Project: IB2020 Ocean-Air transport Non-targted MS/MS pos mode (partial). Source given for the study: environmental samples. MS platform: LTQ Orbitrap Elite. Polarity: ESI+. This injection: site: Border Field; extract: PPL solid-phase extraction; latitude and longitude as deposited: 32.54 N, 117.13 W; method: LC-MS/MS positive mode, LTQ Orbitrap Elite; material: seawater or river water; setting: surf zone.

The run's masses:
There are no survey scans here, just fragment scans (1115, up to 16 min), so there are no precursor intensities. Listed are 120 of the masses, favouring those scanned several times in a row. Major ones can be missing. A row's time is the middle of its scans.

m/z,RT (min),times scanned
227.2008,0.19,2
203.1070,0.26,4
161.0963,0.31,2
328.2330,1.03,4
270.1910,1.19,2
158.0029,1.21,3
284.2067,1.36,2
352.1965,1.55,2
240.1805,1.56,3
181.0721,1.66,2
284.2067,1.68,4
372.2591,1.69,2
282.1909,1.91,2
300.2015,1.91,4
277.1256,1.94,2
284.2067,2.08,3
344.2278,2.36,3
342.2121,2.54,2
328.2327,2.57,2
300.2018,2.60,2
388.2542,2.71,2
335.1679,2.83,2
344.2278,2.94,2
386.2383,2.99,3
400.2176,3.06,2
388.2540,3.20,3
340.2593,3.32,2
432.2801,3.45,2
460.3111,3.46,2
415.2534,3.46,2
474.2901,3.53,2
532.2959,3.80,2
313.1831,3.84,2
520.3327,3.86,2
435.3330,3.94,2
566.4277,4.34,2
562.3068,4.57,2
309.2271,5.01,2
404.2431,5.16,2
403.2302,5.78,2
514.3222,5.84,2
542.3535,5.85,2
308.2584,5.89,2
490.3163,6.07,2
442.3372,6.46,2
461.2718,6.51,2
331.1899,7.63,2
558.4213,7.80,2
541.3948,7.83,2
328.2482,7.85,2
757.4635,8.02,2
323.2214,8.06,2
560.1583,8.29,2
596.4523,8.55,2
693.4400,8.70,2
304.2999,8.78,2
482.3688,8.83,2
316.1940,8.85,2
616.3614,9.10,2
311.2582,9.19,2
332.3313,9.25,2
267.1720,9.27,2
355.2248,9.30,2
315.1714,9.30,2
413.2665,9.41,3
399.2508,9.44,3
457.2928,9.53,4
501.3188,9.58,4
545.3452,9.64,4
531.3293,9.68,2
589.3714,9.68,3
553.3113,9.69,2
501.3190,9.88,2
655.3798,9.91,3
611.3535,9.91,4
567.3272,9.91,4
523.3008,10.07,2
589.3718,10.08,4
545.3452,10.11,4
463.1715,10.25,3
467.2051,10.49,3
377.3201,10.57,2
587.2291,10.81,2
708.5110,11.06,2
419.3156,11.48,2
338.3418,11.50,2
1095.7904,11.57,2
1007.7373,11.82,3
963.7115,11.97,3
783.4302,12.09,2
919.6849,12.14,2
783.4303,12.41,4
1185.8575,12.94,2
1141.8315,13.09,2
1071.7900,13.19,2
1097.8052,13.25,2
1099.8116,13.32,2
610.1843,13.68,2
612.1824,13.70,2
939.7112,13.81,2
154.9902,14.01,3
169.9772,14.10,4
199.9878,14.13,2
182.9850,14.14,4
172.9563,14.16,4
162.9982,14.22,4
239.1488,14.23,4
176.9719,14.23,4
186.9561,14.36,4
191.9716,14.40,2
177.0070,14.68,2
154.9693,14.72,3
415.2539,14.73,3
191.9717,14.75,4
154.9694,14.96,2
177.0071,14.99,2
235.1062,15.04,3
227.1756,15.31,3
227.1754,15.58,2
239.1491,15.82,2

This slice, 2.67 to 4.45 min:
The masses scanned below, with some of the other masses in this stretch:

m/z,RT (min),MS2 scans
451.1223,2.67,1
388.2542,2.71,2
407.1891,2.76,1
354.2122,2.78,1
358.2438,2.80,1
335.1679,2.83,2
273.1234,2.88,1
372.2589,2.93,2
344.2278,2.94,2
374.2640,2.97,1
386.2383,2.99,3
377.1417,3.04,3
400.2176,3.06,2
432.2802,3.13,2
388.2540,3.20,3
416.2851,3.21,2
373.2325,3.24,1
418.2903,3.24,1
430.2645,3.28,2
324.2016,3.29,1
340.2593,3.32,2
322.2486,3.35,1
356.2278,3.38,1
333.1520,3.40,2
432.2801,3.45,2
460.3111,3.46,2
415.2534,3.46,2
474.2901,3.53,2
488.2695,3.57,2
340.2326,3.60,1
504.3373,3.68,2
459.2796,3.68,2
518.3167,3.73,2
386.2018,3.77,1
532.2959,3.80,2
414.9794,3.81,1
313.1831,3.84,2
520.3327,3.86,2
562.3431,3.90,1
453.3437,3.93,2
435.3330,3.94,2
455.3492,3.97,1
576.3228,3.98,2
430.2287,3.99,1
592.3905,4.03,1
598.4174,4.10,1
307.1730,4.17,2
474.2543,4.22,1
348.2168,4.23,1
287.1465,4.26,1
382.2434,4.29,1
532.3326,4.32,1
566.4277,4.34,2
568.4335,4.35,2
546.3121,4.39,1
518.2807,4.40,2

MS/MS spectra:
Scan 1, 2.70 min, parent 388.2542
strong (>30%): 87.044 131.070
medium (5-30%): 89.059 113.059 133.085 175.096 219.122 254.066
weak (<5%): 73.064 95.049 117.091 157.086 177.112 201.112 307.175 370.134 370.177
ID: Tentatively Octaethylene glycol, OCCOCCOCCOCCOCCOCCOCCOCCO or a related isomer (C16H34O9, [M+NH4]+). Class: Organooxygen compounds.
Peak formulas, by exact mass:
87.044 = C4H7O2+
89.059 = C4H9O2+
113.059 = C6H9O2+
117.091 = C6H13O2+
131.070 = C6H11O3+
133.085 = C6H13O3+
157.086 = C8H13O3+
175.096 = C8H15O4+
177.112 = C8H17O4+
201.112 = C10H17O4+
307.175 = C14H27O7+
Possible structures for C16H34O9 [M+NH4]+ (probability):
Octaethylene glycol, OCCOCCOCCOCCOCCOCCOCCOCCO (39%)
something else (61%)

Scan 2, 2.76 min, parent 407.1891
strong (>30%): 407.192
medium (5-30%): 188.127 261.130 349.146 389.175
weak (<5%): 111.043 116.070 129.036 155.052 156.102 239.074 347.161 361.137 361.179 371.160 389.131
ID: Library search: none. No formula scored well. Precursor loses C6H10O4 to 261.130. Fragments with one fitting formula: 156.102 C8H14NO2+, 116.070 C5H10NO2+, 111.043 C6H7O2+.

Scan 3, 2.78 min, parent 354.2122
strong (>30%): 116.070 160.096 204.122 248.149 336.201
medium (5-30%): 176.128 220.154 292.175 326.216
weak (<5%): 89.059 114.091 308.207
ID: Likely formula C15H31NO8 ([M+H]+, ion C15H32NO8+).
Peak formulas, by exact mass:
116.070 = C5H10NO2+
160.096 = C7H14NO3+ (C8H18O5 lost)
176.128 = C8H18NO3+ (C7H14O5 lost)
204.122 = C9H18NO4+ (C6H14O4 lost)
220.154 = C10H22NO4+ (C5H10O4 lost)
248.149 = C11H22NO5+ (C4H10O3 lost)
292.175 = C13H26NO6+ (C2H6O2 lost)
326.216 = C14H32NO7+ (CO lost)
336.201 = C15H30NO7+ (H2O lost)

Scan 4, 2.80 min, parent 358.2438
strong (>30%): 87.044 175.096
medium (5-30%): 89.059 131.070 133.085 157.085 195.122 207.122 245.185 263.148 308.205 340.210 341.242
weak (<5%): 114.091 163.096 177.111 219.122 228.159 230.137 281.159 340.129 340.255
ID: Ion formula probably C15H36NO8+. The call may need more than this one scan.
Peak formulas, by exact mass:
87.044 = C4H7O2+
89.059 = C4H9O2+
131.070 = C6H11O3+
133.085 = C6H13O3+
157.085 = C8H13O3+
163.096 = C7H15O4+
175.096 = C8H15O4+
195.122 = C8H19O5+ (C7H17NO3 lost)
263.148 = C12H23O6+
308.205 = C14H30NO6+
Possible structures for C15H32O8 [M+NH4]+ (probability):
COCCOCCOCCOCCOCCOCCOCCO (24%)
something else (76%)

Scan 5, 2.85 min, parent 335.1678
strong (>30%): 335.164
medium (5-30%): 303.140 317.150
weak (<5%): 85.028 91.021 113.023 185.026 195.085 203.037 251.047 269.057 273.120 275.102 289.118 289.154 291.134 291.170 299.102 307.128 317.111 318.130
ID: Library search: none. No formula scored well. Precursor loses CH4O to 303.140. Fragments with one fitting formula: 113.023 C5H5O3+, 85.028 C4H5O2+.

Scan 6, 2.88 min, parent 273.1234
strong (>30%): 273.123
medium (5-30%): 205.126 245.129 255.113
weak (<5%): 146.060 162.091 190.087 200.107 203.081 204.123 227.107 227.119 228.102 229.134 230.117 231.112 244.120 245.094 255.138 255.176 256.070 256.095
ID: Likely formula C15H16N2O3 ([M+H]+, ion C15H17N2O3+).

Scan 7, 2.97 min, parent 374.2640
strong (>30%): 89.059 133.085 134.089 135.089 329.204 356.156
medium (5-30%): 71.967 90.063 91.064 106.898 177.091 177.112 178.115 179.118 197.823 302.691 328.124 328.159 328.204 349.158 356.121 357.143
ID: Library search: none. No formula scored well. Precursor loses C2H7N to 329.204. Fragments with one fitting formula: 133.085 C6H13O3+, 89.059 C4H9O2+.

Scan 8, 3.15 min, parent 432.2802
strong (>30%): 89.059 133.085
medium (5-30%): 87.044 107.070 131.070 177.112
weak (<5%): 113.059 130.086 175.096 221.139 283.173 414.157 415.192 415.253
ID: Likely Nonaethylene glycol, OCCOCCOCCOCCOCCOCCOCCOCCOCCO (C18H38O10, [M+NH4]+). Class: Organooxygen compounds.
Peak formulas, by exact mass:
87.044 = C4H7O2+
89.059 = C4H9O2+ (piece *CCOCCO)
107.070 = C4H11O3+ (piece *OCCOCCO)
131.070 = C6H11O3+
133.085 = C6H13O3+ (piece *CCOCCOCCO)
175.096 = C8H15O4+
177.112 = C8H17O4+ (piece *CCOCCOCCOCCO)
415.253 = C18H39O10+ (NH3 lost)
Possible structures for C18H38O10 [M+NH4]+ (probability):
Nonaethylene glycol, OCCOCCOCCOCCOCCOCCOCCOCCOCCO (87%)
something else (13%)

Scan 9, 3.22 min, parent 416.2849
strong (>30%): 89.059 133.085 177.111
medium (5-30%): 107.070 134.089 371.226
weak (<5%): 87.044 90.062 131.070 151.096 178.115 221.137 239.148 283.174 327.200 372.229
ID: Likely formula C18H38O9 ([M+NH4]+, ion C18H42NO9+). Class: Organooxygen compounds.
Peak formulas, by exact mass:
89.059 = C4H9O2+
107.070 = C4H11O3+
133.085 = C6H13O3+
177.111 = C8H17O4+
283.174 = C12H27O7+ (C6H15NO2 lost)
327.200 = C14H31O8+ (C4H11NO lost)
371.226 = C16H35O9+ (C2H7N lost)
Possible structures for C18H38O9 [M+NH4]+ (probability):
3,6,9,12,15,18,21,24-octaoxahexacosan-1-ol, CCOCCOCCOCCOCCOCCOCCOCCOCCO (41%)
something else (59%)

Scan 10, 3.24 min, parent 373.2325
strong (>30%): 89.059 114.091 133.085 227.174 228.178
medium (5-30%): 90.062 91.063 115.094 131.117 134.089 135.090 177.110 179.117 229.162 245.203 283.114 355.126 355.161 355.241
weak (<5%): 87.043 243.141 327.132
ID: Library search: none. No formula scored well. Precursor loses C6H10O4 to 227.174. Fragments with one fitting formula: 133.085 C6H13O3+, 131.117 C6H15N2O+, 114.091 C6H12NO+, 89.059 C4H9O2+.

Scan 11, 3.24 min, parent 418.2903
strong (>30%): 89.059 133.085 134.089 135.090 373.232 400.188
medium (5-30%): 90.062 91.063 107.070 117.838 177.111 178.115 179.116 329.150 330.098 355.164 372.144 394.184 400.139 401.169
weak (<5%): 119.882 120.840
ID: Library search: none. No formula scored well. Fragments with one fitting formula: 133.085 C6H13O3+, 107.070 C4H11O3+, 89.059 C4H9O2+.

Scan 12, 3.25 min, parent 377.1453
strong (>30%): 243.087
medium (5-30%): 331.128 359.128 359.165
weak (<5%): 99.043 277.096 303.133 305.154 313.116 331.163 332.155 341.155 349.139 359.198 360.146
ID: Likely Riboflavin, Cc1cc2nc3c(=O)[nH]c(=O)nc-3n(CC(O)C(O)C(O)CO)c2cc1C or a close isomer (C17H20N4O6, [M+H]+). Class: Pteridines and derivatives.
Peak formulas, by exact mass:
99.043 = C5H7O2+
243.087 = C12H11N4O2+ (C5H10O4 lost)
Possible structures for C17H20N4O6 [M+H]+ (probability):
Riboflavin, Cc1cc2nc3c(=O)[nH]c(=O)nc-3n(CC(O)C(O)C(O)CO)c2cc1C (39%)
Cc1ccc2c(nc3c(=O)[nH]c(=O)nc-3n2CC(O)C(O)C(O)CO)c1C (4%)
something else (57%)

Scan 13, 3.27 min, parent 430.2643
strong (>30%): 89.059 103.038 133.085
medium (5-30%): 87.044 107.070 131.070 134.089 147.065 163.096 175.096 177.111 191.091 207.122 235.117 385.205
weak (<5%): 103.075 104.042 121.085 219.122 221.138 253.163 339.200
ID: Tentatively CCOC(=O)COCCOCCOCCOCCOCCOCCOCCO (C18H36O10, [M+NH4]+). Class: Carboxylic acids and derivatives.
Peak formulas, by exact mass:
87.044 = C4H7O2+
89.059 = C4H9O2+
103.038 = C4H7O3+
107.070 = C4H11O3+
131.070 = C6H11O3+
133.085 = C6H13O3+
147.065 = C6H11O4+
163.096 = C7H15O4+
175.096 = C8H15O4+
177.111 = C8H17O4+
191.091 = C8H15O5+
207.122 = C9H19O5+
235.117 = C10H19O6+
385.205 = C16H33O10+ (C2H7N lost)
Possible structures for C18H36O10 [M+NH4]+ (probability):
CCOC(=O)COCCOCCOCCOCCOCCOCCOCCO (68%)
COC(=O)CCOCCOCCOCCOCCOCCOCCOCCO (5%)
something else (27%)

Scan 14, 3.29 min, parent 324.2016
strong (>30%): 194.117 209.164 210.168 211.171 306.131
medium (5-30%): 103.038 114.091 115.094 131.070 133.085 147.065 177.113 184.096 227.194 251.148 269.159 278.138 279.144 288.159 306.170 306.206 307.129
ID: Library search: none. No formula scored well. Fragments with one fitting formula: 147.065 C6H11O4+, 133.085 C6H13O3+, 131.070 C6H11O3+, 114.091 C6H12NO+, 103.038 C4H7O3+.

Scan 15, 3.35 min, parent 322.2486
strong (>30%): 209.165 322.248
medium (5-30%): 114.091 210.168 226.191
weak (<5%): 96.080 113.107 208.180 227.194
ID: Ion formula probably C18H32N3O2+.
Peak formulas, by exact mass:
113.107 = C6H13N2+
114.091 = C6H12NO+
209.165 = C12H21N2O+ (C6H11NO lost)
226.191 = C12H24N3O+ (C6H8O lost)
322.248 = C18H32N3O2+ precursor

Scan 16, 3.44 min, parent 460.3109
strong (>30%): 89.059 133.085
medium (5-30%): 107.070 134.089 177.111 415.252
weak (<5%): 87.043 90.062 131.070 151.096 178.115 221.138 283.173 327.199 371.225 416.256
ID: Tentatively PEG-10EO, CCOCCOCCOCCOCCOCCOCCOCCOCCOCCO (C20H42O10, [M+NH4]+). Class: Organooxygen compounds.
Peak formulas, by exact mass:
87.043 = C4H7O2+
89.059 = C4H9O2+
107.070 = C4H11O3+
133.085 = C6H13O3+
177.111 = C8H17O4+
415.252 = C18H39O10+ (C2H7N lost)
Possible structures for C20H42O10 [M+NH4]+ (probability):
PEG-10EO, CCOCCOCCOCCOCCOCCOCCOCCOCCOCCO (55%)
something else (45%)

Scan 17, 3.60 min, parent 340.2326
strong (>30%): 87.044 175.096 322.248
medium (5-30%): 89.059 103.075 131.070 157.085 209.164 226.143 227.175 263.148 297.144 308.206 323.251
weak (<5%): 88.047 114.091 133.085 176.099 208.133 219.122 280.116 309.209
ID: Ion formula probably C15H34NO7+. This scan alone may not settle the call.
Peak formulas, by exact mass:
87.044 = C4H7O2+
89.059 = C4H9O2+
103.075 = C5H11O2+
131.070 = C6H11O3+
133.085 = C6H13O3+
157.085 = C8H13O3+
175.096 = C8H15O4+
208.133 = C12H18NO2+
226.143 = C12H20NO3+
263.148 = C12H23O6+
308.206 = C14H30NO6+ (CH4O lost)

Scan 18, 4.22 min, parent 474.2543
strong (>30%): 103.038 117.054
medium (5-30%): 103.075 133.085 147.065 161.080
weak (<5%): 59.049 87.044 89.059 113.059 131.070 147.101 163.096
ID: Likely COC(=O)COCCOCCOCCOCCOCCOCCOCCOCC(=O)O (C19H36O12, [M+NH4]+). Class: Carboxylic acids and derivatives.
Peak formulas, by exact mass:
59.049 = C3H7O+
89.059 = C4H9O2+
103.038 = C4H7O3+
103.075 = C5H11O2+
117.054 = C5H9O3+ (piece *CCOCC(=O)OC)
133.085 = C6H13O3+
147.065 = C6H11O4+
161.080 = C7H13O4+ (piece *CCOCCOCC(=O)OC)
Possible structures for C19H36O12 [M+NH4]+ (probability):
COC(=O)COCCOCCOCCOCCOCCOCCOCCOCC(=O)O (72%)
something else (28%)

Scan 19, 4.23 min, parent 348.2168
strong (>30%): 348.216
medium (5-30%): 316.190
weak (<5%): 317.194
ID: Likely formula C20H29NO4 ([M+H]+, ion C20H30NO4+).
Peak formulas, by exact mass:
316.190 = C19H26NO3+ (CH4O lost)
348.216 = C20H30NO4+ precursor

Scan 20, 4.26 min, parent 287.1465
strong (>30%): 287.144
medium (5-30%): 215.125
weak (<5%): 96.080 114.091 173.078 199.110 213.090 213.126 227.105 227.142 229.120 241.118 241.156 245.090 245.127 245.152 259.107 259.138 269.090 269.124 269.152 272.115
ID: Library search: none. No formula scored well. Fragments with one fitting formula: 114.091 C6H12NO+, 96.080 C6H10N+.

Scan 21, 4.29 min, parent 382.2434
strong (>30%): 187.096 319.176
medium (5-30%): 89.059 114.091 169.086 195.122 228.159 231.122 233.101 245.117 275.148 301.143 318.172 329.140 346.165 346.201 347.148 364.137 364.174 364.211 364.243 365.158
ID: Ion formula probably C17H36NO8+. Another ion of the same compound would help confirm this.

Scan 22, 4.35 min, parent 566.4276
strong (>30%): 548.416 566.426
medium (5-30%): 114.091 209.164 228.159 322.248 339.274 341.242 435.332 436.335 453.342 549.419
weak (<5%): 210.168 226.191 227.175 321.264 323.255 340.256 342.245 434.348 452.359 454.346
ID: Likely formula C30H55N5O5 ([M+H]+, ion C30H56N5O5+).
Peak formulas, by exact mass:
114.091 = C6H12NO+
209.164 = C12H21N2O+
226.191 = C12H24N3O+
228.159 = C12H22NO3+
322.248 = C18H32N3O2+
339.274 = C18H35N4O2+
341.242 = C18H33N2O4+
435.332 = C24H43N4O3+ (C6H13NO2 lost)
453.342 = C24H45N4O4+ (C6H11NO lost)
548.416 = C30H54N5O4+ (H2O lost)
566.426 = C30H56N5O5+ precursor
Possible structures for C30H55N5O5 [M+H]+ (probability):
O=C1CCCCCNC(=O)CCCCCNC(=O)CCCCCNC(=O)CCCCCNC(=O)CCCCCN1 (45%)
something else (55%)

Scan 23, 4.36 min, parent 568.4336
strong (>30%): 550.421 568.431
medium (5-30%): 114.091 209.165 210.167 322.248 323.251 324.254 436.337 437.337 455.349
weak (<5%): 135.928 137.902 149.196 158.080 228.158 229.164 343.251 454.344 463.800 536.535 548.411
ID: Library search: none. Candidate ion formulas, none certain: C29H63NO7P+, score 0.89. If right, neutral C29H62NO7P, [M+H]+. Assuming C29H63NO7P+: assigned ions: 550.421 C29H61NO6P+, 455.349 C23H52O6P+, 437.337 C23H50O5P+, 322.248 C16H37NO3P+, 114.091 C6H12NO+. Precursor loses H2O to 550.421.

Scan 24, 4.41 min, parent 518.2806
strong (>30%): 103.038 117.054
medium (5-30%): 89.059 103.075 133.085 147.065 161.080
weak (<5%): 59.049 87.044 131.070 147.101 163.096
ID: Tentatively COC(=O)COCCOCCOCCOCCOCCOCCOCCOCCOCC(=O)O (C21H40O13, [M+NH4]+). Class: Carboxylic acids and derivatives.
Peak formulas, by exact mass:
89.059 = C4H9O2+
103.038 = C4H7O3+
103.075 = C5H11O2+
117.054 = C5H9O3+
133.085 = C6H13O3+
147.065 = C6H11O4+
161.080 = C7H13O4+
Possible structures for C21H40O13 [M+NH4]+ (probability):
COC(=O)COCCOCCOCCOCCOCCOCCOCCOCCOCC(=O)O (67%)
something else (33%)

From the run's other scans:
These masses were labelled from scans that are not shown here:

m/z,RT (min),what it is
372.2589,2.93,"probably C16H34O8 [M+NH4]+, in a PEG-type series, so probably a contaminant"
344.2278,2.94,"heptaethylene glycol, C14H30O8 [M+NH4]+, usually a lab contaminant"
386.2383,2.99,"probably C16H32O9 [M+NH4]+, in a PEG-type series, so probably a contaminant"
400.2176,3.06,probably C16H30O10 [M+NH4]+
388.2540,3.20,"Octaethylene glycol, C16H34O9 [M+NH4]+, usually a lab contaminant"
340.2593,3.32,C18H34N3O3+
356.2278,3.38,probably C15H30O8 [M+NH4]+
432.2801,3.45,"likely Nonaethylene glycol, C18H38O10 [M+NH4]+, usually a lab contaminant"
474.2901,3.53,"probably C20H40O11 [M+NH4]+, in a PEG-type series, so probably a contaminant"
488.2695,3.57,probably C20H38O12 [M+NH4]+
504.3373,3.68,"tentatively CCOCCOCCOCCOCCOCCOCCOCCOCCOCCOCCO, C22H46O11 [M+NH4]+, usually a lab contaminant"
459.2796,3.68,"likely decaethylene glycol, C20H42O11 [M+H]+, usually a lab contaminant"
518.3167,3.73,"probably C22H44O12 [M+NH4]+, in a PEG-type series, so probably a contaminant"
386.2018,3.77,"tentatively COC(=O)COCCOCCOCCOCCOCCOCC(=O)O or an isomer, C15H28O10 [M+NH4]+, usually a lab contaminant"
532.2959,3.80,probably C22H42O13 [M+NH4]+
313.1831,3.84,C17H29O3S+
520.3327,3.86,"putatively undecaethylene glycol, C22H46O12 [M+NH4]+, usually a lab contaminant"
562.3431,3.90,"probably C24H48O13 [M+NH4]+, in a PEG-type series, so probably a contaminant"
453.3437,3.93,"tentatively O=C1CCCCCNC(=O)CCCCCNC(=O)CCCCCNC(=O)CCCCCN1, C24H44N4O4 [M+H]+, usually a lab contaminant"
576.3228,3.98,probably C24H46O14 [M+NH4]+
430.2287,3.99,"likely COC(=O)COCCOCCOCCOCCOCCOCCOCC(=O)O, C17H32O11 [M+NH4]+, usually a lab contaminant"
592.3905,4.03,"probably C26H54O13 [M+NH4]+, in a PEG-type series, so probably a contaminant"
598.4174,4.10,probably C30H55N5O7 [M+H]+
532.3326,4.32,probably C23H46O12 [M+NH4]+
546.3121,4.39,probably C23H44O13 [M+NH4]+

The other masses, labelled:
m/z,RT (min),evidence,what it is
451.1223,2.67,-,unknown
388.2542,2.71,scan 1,"tentatively Octaethylene glycol or an isomer, C16H34O9 [M+NH4]+, usually a lab contaminant"
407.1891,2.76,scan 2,unknown
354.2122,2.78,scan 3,probably C15H31NO8 [M+H]+
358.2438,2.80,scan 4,tentatively C15H36NO8+
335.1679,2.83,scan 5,unknown
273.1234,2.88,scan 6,probably C15H16N2O3 [M+H]+
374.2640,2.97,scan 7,unknown
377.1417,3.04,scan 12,"likely Riboflavin or an isomer, C17H20N4O6 [M+H]+"
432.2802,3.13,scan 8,"likely Nonaethylene glycol, C18H38O10 [M+NH4]+, usually a lab contaminant"
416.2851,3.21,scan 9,"probably C18H38O9 [M+NH4]+, in a PEG-type series, so probably a contaminant"
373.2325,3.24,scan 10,unknown
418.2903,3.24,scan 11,unknown
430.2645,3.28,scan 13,"tentatively CCOC(=O)COCCOCCOCCOCCOCCOCCOCCO, C18H36O10 [M+NH4]+, usually a lab contaminant"
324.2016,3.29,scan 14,unknown
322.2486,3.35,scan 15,tentatively C18H32N3O2+
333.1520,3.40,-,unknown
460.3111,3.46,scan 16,"tentatively PEG-10EO, C20H42O10 [M+NH4]+, usually a lab contaminant"
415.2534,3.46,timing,"probably [M+H]+ of the molecule that gives 432.2801 (likely Nonaethylene glycol), usually a lab contaminant"
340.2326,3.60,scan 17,tentatively C15H34NO7+
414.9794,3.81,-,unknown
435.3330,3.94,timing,"probably [M+H-H2O]+ of the molecule that gives 453.3437 (tentatively O=C1CCCCCNC(=O)CCCCCNC(=O)CCCCCNC(=O)CCCCCN1), usually a lab contaminant"
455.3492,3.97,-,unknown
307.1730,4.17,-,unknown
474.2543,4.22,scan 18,"likely COC(=O)COCCOCCOCCOCCOCCOCCOCCOCC(=O)O, C19H36O12 [M+NH4]+, usually a lab contaminant"
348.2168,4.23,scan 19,probably C20H29NO4 [M+H]+
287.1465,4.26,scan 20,unknown
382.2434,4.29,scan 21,"tentatively C17H36NO8+, in a PEG-type series, so probably a contaminant"
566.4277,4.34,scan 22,probably C30H55N5O5 [M+H]+
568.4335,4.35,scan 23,unknown
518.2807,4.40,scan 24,"tentatively COC(=O)COCCOCCOCCOCCOCCOCCOCCOCCOCC(=O)O, C21H40O13 [M+NH4]+, usually a lab contaminant"

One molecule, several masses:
- At 3.45 min, 2 masses probably come from one molecule, likely Nonaethylene glycol (C18H38O10), usually a lab contaminant: 432.2801 [M+NH4]+ and 415.2534 [M+H]+.
- At 3.93 min, 2 masses probably come from one molecule, tentatively O=C1CCCCCNC(=O)CCCCCNC(=O)CCCCCNC(=O)CCCCCN1 (C24H44N4O4), usually a lab contaminant: 453.3437 [M+H]+ and 435.3330 [M+H-H2O]+.